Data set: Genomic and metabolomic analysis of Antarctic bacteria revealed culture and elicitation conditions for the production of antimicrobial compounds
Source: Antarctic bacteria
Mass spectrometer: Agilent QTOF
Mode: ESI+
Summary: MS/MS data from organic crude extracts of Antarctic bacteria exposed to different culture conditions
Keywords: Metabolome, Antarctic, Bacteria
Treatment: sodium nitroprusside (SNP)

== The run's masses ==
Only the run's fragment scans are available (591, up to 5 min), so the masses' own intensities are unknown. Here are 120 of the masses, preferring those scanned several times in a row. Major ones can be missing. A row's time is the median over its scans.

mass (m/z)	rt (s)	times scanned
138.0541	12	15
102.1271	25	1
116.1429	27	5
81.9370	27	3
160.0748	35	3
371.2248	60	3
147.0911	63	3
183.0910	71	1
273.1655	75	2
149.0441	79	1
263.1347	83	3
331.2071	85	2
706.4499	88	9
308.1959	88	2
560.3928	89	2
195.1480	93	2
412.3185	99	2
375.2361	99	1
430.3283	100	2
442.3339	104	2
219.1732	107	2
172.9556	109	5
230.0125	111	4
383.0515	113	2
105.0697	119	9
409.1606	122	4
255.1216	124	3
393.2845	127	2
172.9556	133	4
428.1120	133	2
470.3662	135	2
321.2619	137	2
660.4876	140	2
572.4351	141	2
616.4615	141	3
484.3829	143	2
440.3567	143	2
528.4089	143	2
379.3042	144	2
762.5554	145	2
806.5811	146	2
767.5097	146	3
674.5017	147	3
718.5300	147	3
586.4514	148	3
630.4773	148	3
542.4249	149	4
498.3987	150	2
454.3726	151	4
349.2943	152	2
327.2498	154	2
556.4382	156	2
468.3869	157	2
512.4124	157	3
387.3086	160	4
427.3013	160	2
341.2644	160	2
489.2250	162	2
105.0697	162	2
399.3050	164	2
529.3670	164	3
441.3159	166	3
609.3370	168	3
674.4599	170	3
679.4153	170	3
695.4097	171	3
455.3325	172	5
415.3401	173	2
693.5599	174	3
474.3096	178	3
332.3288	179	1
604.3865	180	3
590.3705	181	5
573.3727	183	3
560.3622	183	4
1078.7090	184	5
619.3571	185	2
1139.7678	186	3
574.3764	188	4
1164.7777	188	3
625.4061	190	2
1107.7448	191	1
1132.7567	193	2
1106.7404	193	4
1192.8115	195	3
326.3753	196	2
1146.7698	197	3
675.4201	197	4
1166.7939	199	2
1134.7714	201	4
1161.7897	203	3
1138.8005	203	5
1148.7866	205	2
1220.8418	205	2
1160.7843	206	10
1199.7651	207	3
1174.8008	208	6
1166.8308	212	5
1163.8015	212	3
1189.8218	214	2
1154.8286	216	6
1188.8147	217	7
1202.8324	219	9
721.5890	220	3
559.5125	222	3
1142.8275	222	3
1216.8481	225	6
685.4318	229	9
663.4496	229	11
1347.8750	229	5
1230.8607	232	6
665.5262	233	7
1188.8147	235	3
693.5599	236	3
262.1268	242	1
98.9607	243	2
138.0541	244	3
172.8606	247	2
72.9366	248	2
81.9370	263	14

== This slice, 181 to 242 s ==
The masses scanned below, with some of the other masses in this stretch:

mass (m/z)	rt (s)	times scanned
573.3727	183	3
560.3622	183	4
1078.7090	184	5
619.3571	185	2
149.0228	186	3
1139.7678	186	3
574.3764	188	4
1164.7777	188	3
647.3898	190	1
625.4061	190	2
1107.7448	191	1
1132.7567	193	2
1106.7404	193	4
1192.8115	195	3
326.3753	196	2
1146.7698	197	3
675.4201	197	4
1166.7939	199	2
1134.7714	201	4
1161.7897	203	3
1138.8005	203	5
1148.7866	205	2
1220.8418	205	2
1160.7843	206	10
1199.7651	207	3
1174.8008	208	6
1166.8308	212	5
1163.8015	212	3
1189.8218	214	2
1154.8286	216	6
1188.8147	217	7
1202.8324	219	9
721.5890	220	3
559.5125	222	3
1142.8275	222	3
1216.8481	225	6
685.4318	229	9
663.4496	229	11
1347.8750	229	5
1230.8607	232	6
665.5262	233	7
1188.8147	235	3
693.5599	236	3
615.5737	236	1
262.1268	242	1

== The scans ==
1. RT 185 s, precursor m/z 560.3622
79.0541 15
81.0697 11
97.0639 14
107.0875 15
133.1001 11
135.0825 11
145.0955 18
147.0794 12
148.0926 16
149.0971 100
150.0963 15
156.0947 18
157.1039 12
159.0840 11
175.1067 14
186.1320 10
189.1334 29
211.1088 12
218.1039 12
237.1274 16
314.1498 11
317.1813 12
Low-mass fragments fit 145.0955 C6H13N2O2+, 81.0697 C6H9+, 79.0541 C6H7+.

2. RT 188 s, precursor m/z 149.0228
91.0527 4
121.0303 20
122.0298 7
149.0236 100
Ion formula probably C8H5O3+.

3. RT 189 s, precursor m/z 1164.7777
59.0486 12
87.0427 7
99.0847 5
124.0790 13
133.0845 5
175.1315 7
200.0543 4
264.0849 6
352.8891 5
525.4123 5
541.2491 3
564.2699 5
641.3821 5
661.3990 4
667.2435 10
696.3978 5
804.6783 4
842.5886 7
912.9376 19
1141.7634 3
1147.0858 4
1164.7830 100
Low-mass fragments fit 87.0427 C4H7O2+, 59.0486 C3H7O+.

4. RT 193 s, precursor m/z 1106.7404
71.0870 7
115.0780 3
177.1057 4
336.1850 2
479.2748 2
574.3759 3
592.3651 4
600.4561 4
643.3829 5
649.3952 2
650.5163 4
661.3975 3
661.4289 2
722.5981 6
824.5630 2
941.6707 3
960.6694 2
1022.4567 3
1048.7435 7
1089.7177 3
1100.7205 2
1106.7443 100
Neutral losses: NH3 to 1089.7177.

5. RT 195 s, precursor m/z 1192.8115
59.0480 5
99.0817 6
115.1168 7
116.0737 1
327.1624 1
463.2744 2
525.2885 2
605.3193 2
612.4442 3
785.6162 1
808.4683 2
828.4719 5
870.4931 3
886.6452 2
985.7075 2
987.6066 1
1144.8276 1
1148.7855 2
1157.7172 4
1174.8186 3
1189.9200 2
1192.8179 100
Low-mass fragments fit 99.0817 C6H11O+, 59.0480 C3H7O+.

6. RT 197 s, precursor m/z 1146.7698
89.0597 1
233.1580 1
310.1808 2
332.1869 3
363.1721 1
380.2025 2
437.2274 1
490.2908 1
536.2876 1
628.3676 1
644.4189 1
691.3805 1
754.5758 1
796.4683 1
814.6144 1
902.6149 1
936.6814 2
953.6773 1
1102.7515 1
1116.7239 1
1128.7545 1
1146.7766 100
Neutral losses: H2O to 1128.7545. Low-mass fragments fit 89.0597 C4H9O2+.

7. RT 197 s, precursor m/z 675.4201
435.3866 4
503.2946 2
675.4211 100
Ion formula probably C40H60NaO7+. A better scan would help confirm this.

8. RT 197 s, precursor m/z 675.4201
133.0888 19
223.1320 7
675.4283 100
Ion formula probably C40H60NaO7+. A better scan would help confirm this.

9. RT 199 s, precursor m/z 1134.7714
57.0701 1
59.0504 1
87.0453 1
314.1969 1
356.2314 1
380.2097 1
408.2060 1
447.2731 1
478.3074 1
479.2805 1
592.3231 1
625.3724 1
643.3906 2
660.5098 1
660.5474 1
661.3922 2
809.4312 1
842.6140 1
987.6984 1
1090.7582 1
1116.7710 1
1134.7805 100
Low-mass fragments fit 87.0453 C4H7O2+, 59.0504 C3H7O+, 57.0701 C4H9+.

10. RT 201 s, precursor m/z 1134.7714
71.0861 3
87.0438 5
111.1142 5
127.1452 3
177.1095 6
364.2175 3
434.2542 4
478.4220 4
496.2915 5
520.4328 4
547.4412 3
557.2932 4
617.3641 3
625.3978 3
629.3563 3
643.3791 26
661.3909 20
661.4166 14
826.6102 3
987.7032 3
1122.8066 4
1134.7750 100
Low-mass fragments fit 87.0438 C4H7O2+, 71.0861 C5H11+.

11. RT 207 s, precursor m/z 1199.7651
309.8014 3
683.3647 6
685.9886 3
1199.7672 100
Tentatively Antioxidant 1010, CC(C)(C)c1cc(CCC(=O)OCC(COC(=O)CCc2cc(C(C)(C)C)c(O)c(C(C)(C)C)c2)(COC(=O)CCc2cc(C(C)(C)C)c(O)c(C(C)(C)C)c2)COC(=O)CCc2cc(C(C)(C)C)c(O)c(C(C)(C)C)c2)cc(C(C)(C)C)c1O (C73H108O12, [M+Na]+). A better scan would help confirm this.
Structure candidates for C73H108O12 [M+Na]+, most likely first: Antioxidant 1010, CC(C)(C)c1cc(CCC(=O)OCC(COC(=O)CCc2cc(C(C)(C)C)c(O)c(C(C)(C)C)c2)(COC(=O)CCc2cc(C(C)(C)C)c(O)c(C(C)(C)C)c2)COC(=O)CCc2cc(C(C)(C)C)c(O)c(C(C)(C)C)c2)cc(C(C)(C)C)c1O: 64% | not listed: 36%

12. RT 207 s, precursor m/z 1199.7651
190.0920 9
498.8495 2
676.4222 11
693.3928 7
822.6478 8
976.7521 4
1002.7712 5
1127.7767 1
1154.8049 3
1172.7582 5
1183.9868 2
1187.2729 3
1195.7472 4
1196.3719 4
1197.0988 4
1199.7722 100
Ion formula probably C73H108NaO12+. A better scan would help confirm this.

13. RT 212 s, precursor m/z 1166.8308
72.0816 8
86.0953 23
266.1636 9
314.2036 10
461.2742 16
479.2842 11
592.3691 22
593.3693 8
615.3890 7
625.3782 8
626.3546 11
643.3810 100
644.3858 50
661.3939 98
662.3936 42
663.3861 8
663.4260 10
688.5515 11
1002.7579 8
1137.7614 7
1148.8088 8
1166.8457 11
Low-mass fragments fit 86.0953 C5H12N+, 72.0816 C4H10N+.

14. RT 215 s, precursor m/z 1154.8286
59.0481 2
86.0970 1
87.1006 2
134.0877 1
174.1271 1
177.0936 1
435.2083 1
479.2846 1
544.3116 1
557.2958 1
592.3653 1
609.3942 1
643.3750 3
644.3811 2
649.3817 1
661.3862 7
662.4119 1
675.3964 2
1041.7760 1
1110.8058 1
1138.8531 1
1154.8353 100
Low-mass fragments fit 86.0970 C5H12N+, 59.0481 C3H7O+.

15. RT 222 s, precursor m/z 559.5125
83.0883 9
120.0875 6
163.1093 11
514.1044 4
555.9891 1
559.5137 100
Ion formula probably C34H68N2NaO2+. Another ion of the same compound would help confirm this.
Peak assignments: 163.1093 = C9H16NaO+ | 559.5137 = C34H68N2NaO2+ (precursor)

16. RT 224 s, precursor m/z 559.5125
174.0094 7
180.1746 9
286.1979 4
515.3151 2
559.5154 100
Ion formula probably C34H68N2NaO2+. Another ion of the same compound would help confirm this.

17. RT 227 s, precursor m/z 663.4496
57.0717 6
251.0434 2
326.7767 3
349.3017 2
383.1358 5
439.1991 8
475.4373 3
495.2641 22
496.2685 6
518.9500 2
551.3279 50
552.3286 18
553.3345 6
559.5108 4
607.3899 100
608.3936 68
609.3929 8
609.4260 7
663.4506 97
Tentative: Tris(2,4-di-tert-butylphenyl)phosphate (C42H63O4P, [M+H]+), CC(C)(C)c1ccc(OP(=O)(Oc2ccc(C(C)(C)C)cc2C(C)(C)C)Oc2ccc(C(C)(C)C)cc2C(C)(C)C)c(C(C)(C)C)c1, or a close isomer. (Organic acids and derivatives / Organic phosphoric acids and derivatives).
Peak assignments: 383.1358 = C22H24O4P+ | 439.1991 = C26H32O4P+ | 495.2641 = C30H40O4P+ (loss of C12H24) | 551.3279 = C34H48O4P+ (loss of C8H16) | 607.3899 = C38H56O4P+ (loss of C4H8) | 663.4506 = C42H64O4P+ (precursor)

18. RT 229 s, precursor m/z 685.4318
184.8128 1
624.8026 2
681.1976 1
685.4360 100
Elutes with scan 17, and the two masses fit one molecule, C42H63O4P, as [M+H]+ there and [M+Na]+ here. That would make the ion C42H63NaO4P+.

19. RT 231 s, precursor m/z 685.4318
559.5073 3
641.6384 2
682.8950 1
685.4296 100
Elutes with scan 17, and together they fit one molecule, C42H63O4P, as [M+H]+ there and [M+Na]+ here. That would make the ion C42H63NaO4P+.

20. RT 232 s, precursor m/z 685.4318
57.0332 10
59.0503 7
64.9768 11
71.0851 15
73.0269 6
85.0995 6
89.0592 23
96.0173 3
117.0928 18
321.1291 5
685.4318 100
Elutes with scan 17, and the two masses fit one molecule, C42H63O4P, as [M+H]+ there and [M+Na]+ here. So this ion is probably C42H63NaO4P+.

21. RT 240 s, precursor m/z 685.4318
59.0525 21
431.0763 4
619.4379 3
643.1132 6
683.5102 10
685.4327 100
This mass peaks at the same time as that of scan 17, and together they fit one molecule, C42H63O4P, as [M+H]+ there and [M+Na]+ here. The ion is then C42H63NaO4P+.

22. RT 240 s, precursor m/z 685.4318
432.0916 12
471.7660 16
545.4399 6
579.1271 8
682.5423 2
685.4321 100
This mass peaks at the same time as that of scan 17, and together they fit one molecule, C42H63O4P, as [M+H]+ there and [M+Na]+ here. That would make the ion C42H63NaO4P+.

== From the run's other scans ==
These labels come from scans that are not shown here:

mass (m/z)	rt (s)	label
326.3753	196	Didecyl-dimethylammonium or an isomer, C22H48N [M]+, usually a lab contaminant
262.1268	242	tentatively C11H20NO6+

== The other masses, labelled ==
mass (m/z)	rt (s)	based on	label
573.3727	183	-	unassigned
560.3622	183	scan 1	unassigned
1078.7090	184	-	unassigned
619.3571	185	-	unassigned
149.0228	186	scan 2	tentatively C8H5O3+
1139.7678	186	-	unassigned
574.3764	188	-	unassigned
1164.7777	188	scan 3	unassigned
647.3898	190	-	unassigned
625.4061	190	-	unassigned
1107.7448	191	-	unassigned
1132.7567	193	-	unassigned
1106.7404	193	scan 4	unassigned
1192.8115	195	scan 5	unassigned
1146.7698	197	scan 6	unassigned
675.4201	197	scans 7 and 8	tentatively C40H60NaO7+
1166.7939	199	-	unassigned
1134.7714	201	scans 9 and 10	unassigned
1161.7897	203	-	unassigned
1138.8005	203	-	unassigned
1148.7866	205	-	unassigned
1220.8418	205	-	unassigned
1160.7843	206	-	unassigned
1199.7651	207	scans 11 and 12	tentatively Antioxidant 1010, C73H108O12 [M+Na]+, usually a lab contaminant
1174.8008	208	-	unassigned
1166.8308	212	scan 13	unassigned
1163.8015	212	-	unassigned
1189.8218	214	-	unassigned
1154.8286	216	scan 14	unassigned
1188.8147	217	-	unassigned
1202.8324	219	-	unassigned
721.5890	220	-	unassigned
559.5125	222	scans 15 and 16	tentatively C34H68N2NaO2+
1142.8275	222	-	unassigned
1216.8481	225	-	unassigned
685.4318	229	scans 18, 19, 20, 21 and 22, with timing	probably [M+Na]+ of the molecule that gives 663.4496 (tentatively Tris(2,4-di-tert-butylphenyl)phosphate or an isomer), usually a lab contaminant
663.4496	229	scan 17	tentatively Tris(2,4-di-tert-butylphenyl)phosphate or an isomer, C42H63O4P [M+H]+, usually a lab contaminant
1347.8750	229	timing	probably [2M+Na]+ of the molecule that gives 663.4496 (tentatively Tris(2,4-di-tert-butylphenyl)phosphate or an isomer), usually a lab contaminant
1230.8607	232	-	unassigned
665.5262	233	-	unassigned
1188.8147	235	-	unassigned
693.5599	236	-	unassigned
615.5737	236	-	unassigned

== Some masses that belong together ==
- At 229 s, 3 masses probably come from one molecule, tentatively Tris(2,4-di-tert-butylphenyl)phosphate or an isomer (C42H63O4P), usually a lab contaminant: 663.4496 [M+H]+, 685.4318 [M+Na]+ and 1347.8750 [2M+Na]+.